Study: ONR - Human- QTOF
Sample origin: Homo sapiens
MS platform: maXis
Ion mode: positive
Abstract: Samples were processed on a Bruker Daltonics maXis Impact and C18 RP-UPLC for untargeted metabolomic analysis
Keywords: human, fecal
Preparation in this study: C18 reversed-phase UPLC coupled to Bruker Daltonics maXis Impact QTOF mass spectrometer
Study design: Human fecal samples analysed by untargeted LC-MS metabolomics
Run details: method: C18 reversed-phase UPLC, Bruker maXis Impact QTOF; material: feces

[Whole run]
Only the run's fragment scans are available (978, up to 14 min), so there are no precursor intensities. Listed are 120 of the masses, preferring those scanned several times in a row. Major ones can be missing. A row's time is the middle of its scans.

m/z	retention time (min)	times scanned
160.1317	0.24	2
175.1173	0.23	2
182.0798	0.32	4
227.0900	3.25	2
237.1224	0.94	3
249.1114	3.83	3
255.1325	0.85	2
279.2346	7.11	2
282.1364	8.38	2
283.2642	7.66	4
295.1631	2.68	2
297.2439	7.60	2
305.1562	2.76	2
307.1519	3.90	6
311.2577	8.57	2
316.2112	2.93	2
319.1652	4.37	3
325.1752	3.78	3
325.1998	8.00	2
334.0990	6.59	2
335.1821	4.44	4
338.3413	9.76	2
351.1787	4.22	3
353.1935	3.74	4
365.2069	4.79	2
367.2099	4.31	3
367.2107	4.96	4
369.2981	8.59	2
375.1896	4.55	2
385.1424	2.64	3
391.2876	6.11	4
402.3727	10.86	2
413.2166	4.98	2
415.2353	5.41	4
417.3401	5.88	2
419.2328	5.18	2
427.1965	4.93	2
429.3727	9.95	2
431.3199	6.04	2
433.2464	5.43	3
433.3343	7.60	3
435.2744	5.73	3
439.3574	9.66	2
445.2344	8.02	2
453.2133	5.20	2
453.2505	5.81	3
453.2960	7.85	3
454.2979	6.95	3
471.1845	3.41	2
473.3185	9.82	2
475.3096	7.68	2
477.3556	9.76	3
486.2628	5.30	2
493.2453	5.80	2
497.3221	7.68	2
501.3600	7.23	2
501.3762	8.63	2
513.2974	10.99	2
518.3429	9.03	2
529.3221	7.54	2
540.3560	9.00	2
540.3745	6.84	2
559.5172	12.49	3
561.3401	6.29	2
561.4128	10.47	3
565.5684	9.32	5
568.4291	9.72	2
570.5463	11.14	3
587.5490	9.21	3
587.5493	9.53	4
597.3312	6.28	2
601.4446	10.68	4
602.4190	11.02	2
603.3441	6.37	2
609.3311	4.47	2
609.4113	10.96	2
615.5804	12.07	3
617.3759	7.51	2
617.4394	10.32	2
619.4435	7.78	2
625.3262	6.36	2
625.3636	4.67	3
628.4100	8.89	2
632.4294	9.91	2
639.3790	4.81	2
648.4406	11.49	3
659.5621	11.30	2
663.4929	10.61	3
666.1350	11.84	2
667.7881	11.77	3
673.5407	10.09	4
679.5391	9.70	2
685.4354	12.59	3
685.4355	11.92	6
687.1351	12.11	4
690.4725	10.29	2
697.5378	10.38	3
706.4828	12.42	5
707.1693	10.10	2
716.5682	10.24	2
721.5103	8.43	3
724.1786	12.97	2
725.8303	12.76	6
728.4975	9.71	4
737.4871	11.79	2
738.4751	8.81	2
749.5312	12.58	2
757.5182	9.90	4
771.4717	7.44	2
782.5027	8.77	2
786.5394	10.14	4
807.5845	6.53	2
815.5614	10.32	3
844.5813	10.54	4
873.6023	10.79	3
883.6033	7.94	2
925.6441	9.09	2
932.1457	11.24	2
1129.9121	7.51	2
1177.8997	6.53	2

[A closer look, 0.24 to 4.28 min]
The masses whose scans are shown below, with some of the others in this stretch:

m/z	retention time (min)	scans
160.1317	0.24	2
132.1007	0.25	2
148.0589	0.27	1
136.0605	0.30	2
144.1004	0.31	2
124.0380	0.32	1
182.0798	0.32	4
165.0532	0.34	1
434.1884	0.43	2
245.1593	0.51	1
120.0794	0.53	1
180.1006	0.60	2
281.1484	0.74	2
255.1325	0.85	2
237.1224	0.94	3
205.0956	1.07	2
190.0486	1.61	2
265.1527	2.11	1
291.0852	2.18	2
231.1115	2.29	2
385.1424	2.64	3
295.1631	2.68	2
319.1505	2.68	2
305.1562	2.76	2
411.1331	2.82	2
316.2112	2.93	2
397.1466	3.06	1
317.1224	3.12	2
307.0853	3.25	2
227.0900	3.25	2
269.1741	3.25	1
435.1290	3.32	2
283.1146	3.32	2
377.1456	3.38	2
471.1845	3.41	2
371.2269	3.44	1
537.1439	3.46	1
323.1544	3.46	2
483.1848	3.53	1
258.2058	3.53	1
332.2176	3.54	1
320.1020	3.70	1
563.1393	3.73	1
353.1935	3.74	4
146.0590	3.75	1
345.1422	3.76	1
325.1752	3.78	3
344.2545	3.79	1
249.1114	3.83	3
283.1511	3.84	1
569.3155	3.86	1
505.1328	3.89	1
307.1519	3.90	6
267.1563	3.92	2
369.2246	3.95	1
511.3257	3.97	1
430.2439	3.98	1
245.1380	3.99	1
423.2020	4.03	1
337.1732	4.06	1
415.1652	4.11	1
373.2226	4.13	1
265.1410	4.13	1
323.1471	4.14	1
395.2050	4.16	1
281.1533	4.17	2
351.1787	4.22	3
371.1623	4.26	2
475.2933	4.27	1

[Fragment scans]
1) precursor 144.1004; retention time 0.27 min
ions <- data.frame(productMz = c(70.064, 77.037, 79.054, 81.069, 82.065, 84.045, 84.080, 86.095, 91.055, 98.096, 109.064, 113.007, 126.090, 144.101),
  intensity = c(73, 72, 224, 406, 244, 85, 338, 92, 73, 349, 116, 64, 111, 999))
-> Tentative composition C7H14NO2+. Estimated probability 0.80.
Annotated peaks: m/z 144.101 precursor; m/z 126.090 C7H12NO+; m/z 109.064 C7H9O+; m/z 98.096 C6H12N+; m/z 91.055 C7H7+; m/z 86.095 C5H12N+; m/z 84.080 C5H10N+; m/z 84.045 C4H6NO+; m/z 82.065 C5H8N+; m/z 81.069 C6H9+; m/z 79.054 C6H7+; m/z 77.037 C6H5+; m/z 70.064 C4H8N+

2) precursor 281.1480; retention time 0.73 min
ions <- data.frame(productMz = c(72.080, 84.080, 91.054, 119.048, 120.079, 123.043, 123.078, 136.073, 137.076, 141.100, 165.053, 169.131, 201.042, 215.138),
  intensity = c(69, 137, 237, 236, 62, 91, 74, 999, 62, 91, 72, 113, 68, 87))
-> [M+H]+ of C14H20N2O4; a weak lead is Tyrosyl-Valine, CC(C)C(NC(=O)C(N)Cc1ccc(O)cc1)C(=O)O or something close to it. Estimated probability 0.51. Likely class: Carboxylic acids and derivatives.
Annotated peaks: m/z 215.138 C10H19N2O3+; m/z 169.131 C9H17N2O+; m/z 165.053 C9H9O3+; m/z 141.100 C7H13N2O+; m/z 123.078 C3H11N2O3+; m/z 123.043 C7H7O2+; m/z 120.079 C8H10N+; m/z 119.048 C8H7O+; m/z 91.054 C7H7+; m/z 84.080 C5H10N+; m/z 72.080 C4H10N+

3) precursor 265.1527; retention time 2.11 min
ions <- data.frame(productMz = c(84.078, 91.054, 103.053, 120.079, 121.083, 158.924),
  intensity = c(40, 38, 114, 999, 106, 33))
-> Likely Phenylalanylvaline, CC(C)C(NC(=O)C(N)Cc1ccccc1)C(=O)O or a close isomer (C14H20N2O3, [M+H]+). Estimated probability 0.77. Likely class: Carboxylic acids and derivatives.
Annotated peaks: m/z 120.079 C8H10N+; m/z 103.053 C8H7+

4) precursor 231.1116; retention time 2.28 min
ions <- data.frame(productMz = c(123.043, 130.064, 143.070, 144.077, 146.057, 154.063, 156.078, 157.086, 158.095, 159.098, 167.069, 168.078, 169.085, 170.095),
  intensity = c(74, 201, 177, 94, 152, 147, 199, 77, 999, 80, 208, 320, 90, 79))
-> Tentatively Tetrahydroharman-3-carboxylic acid, CC1NC(C(=O)O)Cc2c1[nH]c1ccccc21 (C13H14N2O2, [M+H]+). A better scan would help confirm this. Estimated probability 0.66.
Annotated peaks: m/z 170.095 C12H12N+; m/z 158.095 C11H12N+; m/z 156.078 C11H10N+; m/z 154.063 C11H8N+; m/z 130.064 C9H8N+; m/z 123.043 C7H7O2+
Structure candidates for C13H14N2O2 [M+H]+, most likely first: Tetrahydroharman-3-carboxylic acid, CC1NC(C(=O)O)Cc2c1[nH]c1ccccc21 66%; none of these 34%

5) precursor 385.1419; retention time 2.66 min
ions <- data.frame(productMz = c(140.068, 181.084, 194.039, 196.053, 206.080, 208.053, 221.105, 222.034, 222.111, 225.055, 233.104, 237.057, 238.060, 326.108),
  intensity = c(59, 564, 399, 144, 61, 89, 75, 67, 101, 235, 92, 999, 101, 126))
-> Tentative composition C17H25N2O6S+. Estimated probability 0.72.
Annotated peaks: m/z 326.108 C15H20NO5S+; m/z 237.057 C12H13O3S+; m/z 222.111 C12H16NO3+; m/z 222.034 C14H8NS+; m/z 221.105 C15H13N2+; m/z 206.080 C11H12NO3+; m/z 181.084 C10H13O3+

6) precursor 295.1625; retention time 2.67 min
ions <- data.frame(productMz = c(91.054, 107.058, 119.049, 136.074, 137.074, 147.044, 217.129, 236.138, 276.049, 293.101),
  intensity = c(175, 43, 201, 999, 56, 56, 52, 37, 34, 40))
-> H-Tyr-Leu-OH, CC(C)CC(NC(=O)C(N)Cc1ccc(O)cc1)C(=O)O or a close isomer (C15H22N2O4, [M+H]+). Estimated probability 0.94. Likely class: Carboxylic acids and derivatives.
Annotated peaks: m/z 147.044 C9H7O2+; m/z 136.074 C8H10NO+; m/z 119.049 C8H7O+; m/z 107.058 C6H7N2+; m/z 91.054 C7H7+
Structure candidates for C15H22N2O4 [M+H]+, most likely first: H-Tyr-Leu-OH, CC(C)CC(NC(=O)C(N)Cc1ccc(O)cc1)C(=O)O 40%; H-Tyr-Ile-OH, CCC(C)C(NC(=O)C(N)Cc1ccc(O)cc1)C(=O)O 9%; none of these 51%

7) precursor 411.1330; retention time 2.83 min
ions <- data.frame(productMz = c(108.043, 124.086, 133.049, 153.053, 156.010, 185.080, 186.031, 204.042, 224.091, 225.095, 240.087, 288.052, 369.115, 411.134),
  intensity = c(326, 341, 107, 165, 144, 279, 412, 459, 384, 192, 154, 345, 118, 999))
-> Ion C17H23N4O6S+, likely [M+H]+ of C17H22N4O6S; structure open. Estimated probability 0.88.
Annotated peaks: m/z 411.134 precursor; m/z 224.091 C11H14NO4+; m/z 156.010 C6H6NO2S+; m/z 153.053 C8H9O3+; m/z 124.086 C6H10N3+; m/z 108.043 C6H6NO+
Structure candidates for C17H22N4O6S [M+H]+, most likely first: Cc1cc(C)nc(NS(=O)(=O)c2ccc(NC3OCC(O)C(O)C3O)cc2)n1 (in silico) 16%; Cc1cc(C)nc(NS(=O)(=O)c2ccc(NC3OC(CO)C(O)C3O)cc2)n1 (in silico) 4%; none of these 80%

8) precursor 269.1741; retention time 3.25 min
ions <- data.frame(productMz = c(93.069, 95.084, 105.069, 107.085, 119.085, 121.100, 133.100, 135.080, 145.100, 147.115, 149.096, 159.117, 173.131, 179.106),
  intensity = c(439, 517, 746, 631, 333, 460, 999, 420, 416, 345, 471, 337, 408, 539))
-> Ion formula C15H25O4+; adduct and structure open. Estimated probability 1.00. Likely class: Prenol lipids.
Annotated peaks: m/z 179.106 C11H15O2+; m/z 173.131 C13H17+; m/z 159.117 C12H15+; m/z 149.096 C10H13O+; m/z 147.115 C11H15+; m/z 145.100 C11H13+; m/z 135.080 C9H11O+; m/z 133.100 C10H13+; m/z 121.100 C9H13+; m/z 119.085 C9H11+; m/z 107.085 C8H11+; m/z 105.069 C8H9+; m/z 95.084 C7H11+; m/z 93.069 C7H9+
Structure candidates for C15H24O4 [M+H]+, most likely first: Deoxydihydro-artemisinin, CC1CCC2C(C)C(O)OC3OC4(C)CCC1C32O4 6%; CC1CCC2C(C)COC3OC4(C)CCC1C32OO4 4%; none of these 90%

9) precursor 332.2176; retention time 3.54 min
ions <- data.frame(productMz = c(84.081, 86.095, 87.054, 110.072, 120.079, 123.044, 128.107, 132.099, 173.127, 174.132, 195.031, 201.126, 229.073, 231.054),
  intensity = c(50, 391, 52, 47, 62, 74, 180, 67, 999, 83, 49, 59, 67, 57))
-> Tentative composition C15H30N3O5+. Estimated probability 0.52.
Annotated peaks: m/z 201.126 C14H17O+; m/z 173.127 C8H17N2O2+; m/z 128.107 C7H14NO+; m/z 123.044 C7H7O2+; m/z 120.079 C8H10N+; m/z 110.072 C5H8N3+; m/z 87.054 C3H7N2O+; m/z 86.095 C5H12N+; m/z 84.081 C5H10N+
Structure candidates for C15H29N3O5 [M+H]+, most likely first: Ser-Leu-Leu, CC(C)CC(NC(=O)C(CC(C)C)NC(=O)C(N)CO)C(=O)O 20%; Ser-Ile-Ile, CCC(C)C(NC(=O)C(NC(=O)C(N)CO)C(C)CC)C(=O)O 10%; Ser-Ile-Leu, CCC(C)C(NC(=O)C(N)CO)C(=O)NC(CC(C)C)C(=O)O 6%; Thr-Val-Ile, CCC(C)C(NC(=O)C(NC(=O)C(N)C(C)O)C(C)C)C(=O)O 4%; Ser-Leu-Ile, CCC(C)C(NC(=O)C(CC(C)C)NC(=O)C(N)CO)C(=O)O 4%; none of these 56%

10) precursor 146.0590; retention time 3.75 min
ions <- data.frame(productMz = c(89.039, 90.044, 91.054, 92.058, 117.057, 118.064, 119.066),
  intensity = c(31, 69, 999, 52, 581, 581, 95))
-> Ion formula C9H8NO+; adduct and structure open. Estimated probability 1.00.
Annotated peaks: m/z 118.064 C8H8N+; m/z 91.054 C7H7+

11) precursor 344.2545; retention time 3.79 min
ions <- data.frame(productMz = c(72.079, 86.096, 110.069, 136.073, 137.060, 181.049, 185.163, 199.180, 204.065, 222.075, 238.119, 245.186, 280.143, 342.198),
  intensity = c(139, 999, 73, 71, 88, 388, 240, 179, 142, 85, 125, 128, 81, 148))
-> Tentative composition C17H34N3O4+. Estimated probability 0.80.
Annotated peaks: m/z 245.186 C12H25N2O3+; m/z 199.180 C11H23N2O+; m/z 185.163 C10H21N2O+; m/z 181.049 C9H9O4+; m/z 137.060 C8H9O2+; m/z 110.069 C5H8N3+; m/z 86.096 C5H12N+; m/z 72.079 C4H10N+
Structure candidates for C17H33N3O4 [M+H]+, most likely first: Leu-Val-Ile, CCC(C)C(NC(=O)C(NC(=O)C(N)CC(C)C)C(C)C)C(=O)O 13%; Leu-Ile-Val, CCC(C)C(NC(=O)C(N)CC(C)C)C(=O)NC(C(=O)O)C(C)C 4%; CCCC(N)C(=O)NC(C(=O)NC(C(=O)O)C(C)CC)C(C)CC (in silico) 4%; Ile-Ile-Val, CCC(C)C(N)C(=O)NC(C(=O)NC(C(=O)O)C(C)C)C(C)CC 4%; CCCC(NC(=O)C(N)CC(C)C)C(=O)NC(C(=O)O)C(C)CC (in silico) 4%; none of these 71%

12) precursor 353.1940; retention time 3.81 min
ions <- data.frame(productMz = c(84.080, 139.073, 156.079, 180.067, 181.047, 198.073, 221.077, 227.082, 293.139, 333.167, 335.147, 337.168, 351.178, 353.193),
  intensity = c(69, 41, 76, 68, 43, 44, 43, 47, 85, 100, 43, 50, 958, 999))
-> Tentative composition C17H30NaO6+. This spectrum alone may not be enough to confirm it.

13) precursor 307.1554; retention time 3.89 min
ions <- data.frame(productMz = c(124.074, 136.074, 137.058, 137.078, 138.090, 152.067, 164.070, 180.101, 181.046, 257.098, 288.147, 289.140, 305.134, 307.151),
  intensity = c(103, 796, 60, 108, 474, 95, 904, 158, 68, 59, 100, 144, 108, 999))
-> Tentative composition C15H24NaO5+. A better scan would help confirm this.

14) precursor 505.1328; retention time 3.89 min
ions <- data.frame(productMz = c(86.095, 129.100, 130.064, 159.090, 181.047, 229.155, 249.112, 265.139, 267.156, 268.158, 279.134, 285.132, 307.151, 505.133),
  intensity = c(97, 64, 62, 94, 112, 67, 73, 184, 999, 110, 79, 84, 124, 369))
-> Ion formula C22H26NaO12+; adduct and structure open. A better scan would help confirm this.

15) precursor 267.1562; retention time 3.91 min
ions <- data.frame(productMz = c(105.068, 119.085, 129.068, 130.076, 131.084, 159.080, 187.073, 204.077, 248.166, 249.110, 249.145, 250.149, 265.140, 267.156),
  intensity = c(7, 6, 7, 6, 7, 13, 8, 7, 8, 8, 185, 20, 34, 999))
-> [M+Na]+ of C13H24O4; a weak lead is Brassylic acid, O=C(O)CCCCCCCCCCCC(=O)O or something close to it. Estimated probability 0.53.
Annotated peaks: m/z 267.156 precursor; m/z 249.145 C13H22NaO3+
Structure candidates for C13H24O4 [M+Na]+, most likely first: Brassylic acid, O=C(O)CCCCCCCCCCCC(=O)O 39%; 7-Megastigmene-3,5,6,9-tetraol, CC(O)C=CC1(O)C(C)(C)CC(O)CC1(C)O 3%; none of these 58%

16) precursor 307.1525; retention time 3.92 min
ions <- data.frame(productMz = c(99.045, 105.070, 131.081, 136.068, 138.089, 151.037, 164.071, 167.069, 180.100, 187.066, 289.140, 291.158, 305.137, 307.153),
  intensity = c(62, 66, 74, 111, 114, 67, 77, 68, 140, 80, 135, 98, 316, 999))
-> Tentative composition C15H24NaO5+. A better scan would help confirm this.

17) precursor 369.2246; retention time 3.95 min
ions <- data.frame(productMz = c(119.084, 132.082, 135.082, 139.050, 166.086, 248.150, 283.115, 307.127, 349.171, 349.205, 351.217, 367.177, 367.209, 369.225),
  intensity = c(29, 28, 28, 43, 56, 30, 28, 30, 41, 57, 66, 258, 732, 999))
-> Tentative composition C18H34NaO6+. A better scan would help confirm this.

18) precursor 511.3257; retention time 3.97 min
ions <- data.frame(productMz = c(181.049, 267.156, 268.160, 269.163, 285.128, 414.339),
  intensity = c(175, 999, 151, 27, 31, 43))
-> Appears at about the same time as scan 15, and the two masses fit one molecule, C13H24O4, as [M+Na]+ there and [2M+Na]+ here. That would make the ion C26H48NaO8+.

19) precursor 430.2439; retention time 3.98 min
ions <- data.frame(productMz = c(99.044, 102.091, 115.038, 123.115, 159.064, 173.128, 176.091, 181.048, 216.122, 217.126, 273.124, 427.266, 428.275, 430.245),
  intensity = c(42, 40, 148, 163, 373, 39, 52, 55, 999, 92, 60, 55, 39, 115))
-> Likely COC(=O)CCC(=O)OCCN1C(C)(C)CC(OC(=O)CCC(=O)OC)CC1(C)C (C21H35NO8, [M+H]+). Estimated probability 0.76.
Annotated peaks: m/z 430.245 precursor; m/z 216.122 C10H18NO4+; m/z 181.048 C9H9O4+; m/z 176.091 C7H14NO4+; m/z 159.064 C7H11O4+ from *CCOC(=O)CCC(=O)OC; m/z 123.115 C9H15+; m/z 115.038 C5H7O3+ from *C(=O)CCC(=O)OC; m/z 102.091 C5H12NO+; m/z 99.044 C5H7O2+
Structure candidates for C21H35NO8 [M+H]+, most likely first: COC(=O)CCC(=O)OCCN1C(C)(C)CC(OC(=O)CCC(=O)OC)CC1(C)C 76%; none of these 24%

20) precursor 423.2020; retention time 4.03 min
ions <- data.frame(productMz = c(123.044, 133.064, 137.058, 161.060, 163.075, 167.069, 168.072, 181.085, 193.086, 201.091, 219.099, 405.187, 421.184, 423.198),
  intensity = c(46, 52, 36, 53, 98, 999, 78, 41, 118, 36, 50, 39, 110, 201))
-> Tentatively 5,5'-Dimethoxysecoisolariciresinol, COc1cc(CC(CO)C(CO)Cc2cc(OC)c(O)c(OC)c2)cc(OC)c1O (C22H30O8, [M+H]+). Estimated probability 0.53. Likely class: Dibenzylbutane lignans.
Annotated peaks: m/z 423.198 precursor; m/z 219.099 C13H15O3+; m/z 193.086 C11H13O3+; m/z 181.085 C10H13O3+; m/z 167.069 C9H11O3+; m/z 163.075 C10H11O2+; m/z 161.060 C10H9O2+; m/z 133.064 C9H9O+; m/z 123.044 C7H7O2+
Structure candidates for C22H30O8 [M+H]+, most likely first: 5,5'-Dimethoxysecoisolariciresinol, COc1cc(CC(CO)C(CO)Cc2cc(OC)c(O)c(OC)c2)cc(OC)c1O 53%; COc1cc(CC(O)C(O)CC(O)CCc2cc(OC)c(O)c(OC)c2)ccc1O 4%; none of these 43%

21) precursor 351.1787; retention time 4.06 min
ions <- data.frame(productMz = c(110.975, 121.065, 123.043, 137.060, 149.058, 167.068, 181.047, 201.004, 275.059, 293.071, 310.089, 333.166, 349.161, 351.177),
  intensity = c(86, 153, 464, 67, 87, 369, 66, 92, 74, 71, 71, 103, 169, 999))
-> Tentative composition C17H28NaO6+. A better scan would help confirm this. Estimated probability 0.79.
Annotated peaks: m/z 351.177 precursor; m/z 333.166 C17H26NaO5+; m/z 137.060 C8H9O2+; m/z 123.043 C7H7O2+; m/z 121.065 C8H9O+

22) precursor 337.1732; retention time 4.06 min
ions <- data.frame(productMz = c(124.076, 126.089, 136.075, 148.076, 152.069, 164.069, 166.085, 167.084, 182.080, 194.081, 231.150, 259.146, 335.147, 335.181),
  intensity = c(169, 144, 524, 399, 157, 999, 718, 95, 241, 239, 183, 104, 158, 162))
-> Tentative composition C17H25N2O5+. Estimated probability 0.86.
Annotated peaks: m/z 231.150 C14H19N2O+; m/z 194.081 C10H12NO3+; m/z 182.080 C9H12NO3+; m/z 167.084 C13H11+; m/z 166.085 C9H12NO2+; m/z 164.069 C9H10NO2+; m/z 152.069 C8H10NO2+; m/z 148.076 C9H10NO+; m/z 136.075 C8H10NO+; m/z 126.089 C7H12NO+; m/z 124.076 C7H10NO+

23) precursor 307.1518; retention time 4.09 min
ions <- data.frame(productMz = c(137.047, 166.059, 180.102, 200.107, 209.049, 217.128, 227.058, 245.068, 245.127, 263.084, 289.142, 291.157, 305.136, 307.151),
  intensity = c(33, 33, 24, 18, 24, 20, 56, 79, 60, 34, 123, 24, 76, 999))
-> Tentative composition C15H24NaO5+. A better scan would help confirm this.

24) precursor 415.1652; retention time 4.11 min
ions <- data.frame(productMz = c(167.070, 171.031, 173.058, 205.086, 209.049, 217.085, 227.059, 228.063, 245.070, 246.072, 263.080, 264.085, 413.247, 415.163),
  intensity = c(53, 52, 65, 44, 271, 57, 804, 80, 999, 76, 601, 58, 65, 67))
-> Reads as metal adduct ion. A better scan would help confirm this. Estimated probability 0.79.

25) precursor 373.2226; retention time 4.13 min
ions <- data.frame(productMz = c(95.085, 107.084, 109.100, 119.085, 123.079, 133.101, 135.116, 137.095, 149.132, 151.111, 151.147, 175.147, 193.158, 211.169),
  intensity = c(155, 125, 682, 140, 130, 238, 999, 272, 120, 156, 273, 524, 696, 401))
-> Ion C19H33O7+, likely [M+H]+ of C19H32O7; structure open. Estimated probability 0.98. Likely class: Fatty Acyls.
Annotated peaks: m/z 211.169 C13H23O2+; m/z 193.158 C13H21O+; m/z 175.147 C13H19+; m/z 151.147 C11H19+; m/z 151.111 C10H15O+; m/z 149.132 C11H17+; m/z 137.095 C9H13O+; m/z 135.116 C10H15+; m/z 133.101 C10H13+; m/z 123.079 C8H11O+; m/z 119.085 C9H11+; m/z 109.100 C8H13+; m/z 107.084 C8H11+; m/z 95.085 C7H11+
Structure candidates for C19H32O7 [M+H]+, most likely first: CC1=CC(=O)CC(C)(C)C1CCC(C)OC1OC(CO)C(O)C(O)C1O 12%; none of these 88%

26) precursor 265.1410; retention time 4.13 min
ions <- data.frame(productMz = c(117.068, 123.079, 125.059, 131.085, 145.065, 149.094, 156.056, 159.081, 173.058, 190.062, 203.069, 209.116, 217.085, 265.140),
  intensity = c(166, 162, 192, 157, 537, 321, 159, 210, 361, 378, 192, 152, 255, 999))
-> Ion C13H22NaO4+, likely [M+Na]+ of C13H22O4; structure open. Estimated probability 0.76.
Annotated peaks: m/z 265.140 precursor; m/z 159.081 C11H11O+; m/z 145.065 C10H9O+; m/z 131.085 C10H11+; m/z 125.059 C7H9O2+

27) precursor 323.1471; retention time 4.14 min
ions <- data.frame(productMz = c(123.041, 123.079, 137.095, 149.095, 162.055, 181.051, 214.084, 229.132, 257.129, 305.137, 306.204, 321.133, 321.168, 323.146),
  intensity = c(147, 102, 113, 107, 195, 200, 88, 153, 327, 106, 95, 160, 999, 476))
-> Tentative composition C15H24NaO6+. This spectrum alone may not be enough to confirm it.

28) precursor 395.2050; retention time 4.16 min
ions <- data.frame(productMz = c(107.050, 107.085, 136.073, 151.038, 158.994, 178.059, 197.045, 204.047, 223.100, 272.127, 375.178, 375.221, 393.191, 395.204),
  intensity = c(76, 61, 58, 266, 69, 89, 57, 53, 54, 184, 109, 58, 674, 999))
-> Comes out with scan 25, and together they fit one molecule, C19H32O7, as [M+H]+ there and [M+Na]+ here. So this ion is probably C19H32NaO7+.

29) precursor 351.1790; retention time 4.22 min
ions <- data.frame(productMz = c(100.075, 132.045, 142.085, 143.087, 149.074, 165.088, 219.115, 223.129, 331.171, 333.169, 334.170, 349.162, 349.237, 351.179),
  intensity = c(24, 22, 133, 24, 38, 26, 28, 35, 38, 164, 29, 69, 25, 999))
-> Tentative composition C17H28NaO6+. A better scan would help confirm this.

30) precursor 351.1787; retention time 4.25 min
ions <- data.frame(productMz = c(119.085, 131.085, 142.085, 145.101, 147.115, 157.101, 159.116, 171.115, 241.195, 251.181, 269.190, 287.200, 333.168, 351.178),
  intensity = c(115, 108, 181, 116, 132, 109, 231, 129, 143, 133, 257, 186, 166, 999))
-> Ion C17H28NaO6+, likely [M+Na]+ of C17H28O6; structure open. A better scan would help confirm this. Estimated probability 0.85.
Annotated peaks: m/z 351.178 precursor; m/z 333.168 C17H26NaO5+; m/z 159.116 C12H15+; m/z 157.101 C12H13+; m/z 145.101 C11H13+; m/z 131.085 C10H11+; m/z 119.085 C9H11+

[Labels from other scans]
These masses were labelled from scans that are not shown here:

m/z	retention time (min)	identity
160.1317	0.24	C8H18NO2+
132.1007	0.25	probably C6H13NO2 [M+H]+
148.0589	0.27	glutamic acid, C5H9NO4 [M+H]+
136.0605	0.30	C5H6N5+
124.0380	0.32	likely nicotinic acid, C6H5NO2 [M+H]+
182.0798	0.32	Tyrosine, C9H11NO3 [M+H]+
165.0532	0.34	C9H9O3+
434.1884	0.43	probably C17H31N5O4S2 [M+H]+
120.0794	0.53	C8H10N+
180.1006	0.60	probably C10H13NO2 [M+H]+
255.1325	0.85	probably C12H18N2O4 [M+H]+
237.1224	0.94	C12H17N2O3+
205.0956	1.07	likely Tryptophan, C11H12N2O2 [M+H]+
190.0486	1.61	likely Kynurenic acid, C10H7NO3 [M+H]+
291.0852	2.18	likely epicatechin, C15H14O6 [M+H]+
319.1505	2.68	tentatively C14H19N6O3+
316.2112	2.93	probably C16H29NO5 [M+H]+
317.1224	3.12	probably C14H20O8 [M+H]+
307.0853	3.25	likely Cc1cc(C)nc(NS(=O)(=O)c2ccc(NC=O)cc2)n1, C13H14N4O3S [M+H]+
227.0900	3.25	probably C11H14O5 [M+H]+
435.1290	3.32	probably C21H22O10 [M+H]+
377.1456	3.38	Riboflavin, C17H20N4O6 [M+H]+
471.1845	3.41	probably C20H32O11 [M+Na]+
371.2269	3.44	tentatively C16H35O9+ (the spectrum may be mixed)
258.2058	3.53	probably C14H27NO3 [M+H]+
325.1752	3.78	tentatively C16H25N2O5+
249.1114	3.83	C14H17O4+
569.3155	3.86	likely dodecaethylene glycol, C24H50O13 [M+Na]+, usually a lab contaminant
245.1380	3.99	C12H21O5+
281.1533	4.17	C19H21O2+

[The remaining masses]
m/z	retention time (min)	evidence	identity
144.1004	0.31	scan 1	tentatively C7H14NO2+
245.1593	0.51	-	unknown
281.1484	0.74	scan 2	tentatively Tyrosyl-Valine or an isomer, C14H20N2O4 [M+H]+
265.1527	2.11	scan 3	likely Phenylalanylvaline or an isomer, C14H20N2O3 [M+H]+
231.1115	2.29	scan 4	tentatively Tetrahydroharman-3-carboxylic acid, C13H14N2O2 [M+H]+
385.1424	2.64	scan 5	tentatively C17H25N2O6S+
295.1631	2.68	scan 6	H-Tyr-Leu-OH or an isomer, C15H22N2O4 [M+H]+
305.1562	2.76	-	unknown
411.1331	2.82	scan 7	probably C17H22N4O6S [M+H]+
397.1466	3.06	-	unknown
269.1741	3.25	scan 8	C15H25O4+
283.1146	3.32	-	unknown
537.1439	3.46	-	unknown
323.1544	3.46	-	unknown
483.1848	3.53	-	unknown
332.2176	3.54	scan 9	tentatively C15H30N3O5+
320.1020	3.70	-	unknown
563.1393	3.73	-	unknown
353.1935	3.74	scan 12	tentatively C17H30NaO6+
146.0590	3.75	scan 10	C9H8NO+
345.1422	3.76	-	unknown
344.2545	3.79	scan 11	tentatively C17H34N3O4+
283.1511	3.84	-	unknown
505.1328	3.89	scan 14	probably C22H26NaO12+
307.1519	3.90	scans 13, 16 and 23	tentatively C15H24NaO5+
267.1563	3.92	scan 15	tentatively Brassylic acid or an isomer, C13H24O4 [M+Na]+, usually a lab contaminant
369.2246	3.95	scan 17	tentatively C18H34NaO6+
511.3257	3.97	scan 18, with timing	probably [2M+Na]+ of the molecule that gives 267.1563 (tentatively Brassylic acid or an isomer), usually a lab contaminant
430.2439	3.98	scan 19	likely COC(=O)CCC(=O)OCCN1C(C)(C)CC(OC(=O)CCC(=O)OC)CC1(C)C, C21H35NO8 [M+H]+, usually a lab contaminant
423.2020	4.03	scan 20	tentatively 5,5'-Dimethoxysecoisolariciresinol, C22H30O8 [M+H]+
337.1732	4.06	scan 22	tentatively C17H25N2O5+
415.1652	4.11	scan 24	probably a metal adduct ion
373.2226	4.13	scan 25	probably C19H32O7 [M+H]+
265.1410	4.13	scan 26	probably C13H22O4 [M+Na]+
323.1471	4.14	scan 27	tentatively C15H24NaO6+
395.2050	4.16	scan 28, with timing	probably [M+Na]+ of the molecule that gives 373.2226 (C19H32O7)
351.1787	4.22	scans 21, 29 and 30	probably C17H28O6 [M+Na]+
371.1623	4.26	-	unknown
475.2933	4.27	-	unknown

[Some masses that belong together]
- At 3.92 min, 2 masses probably come from one molecule, tentatively Brassylic acid or an isomer (C13H24O4), usually a lab contaminant: 267.1563 [M+Na]+ and 511.3257 [2M+Na]+.
- At 4.13 min, 2 masses probably come from one molecule, C19H32O7: 373.2226 [M+H]+ and 395.2050 [M+Na]+.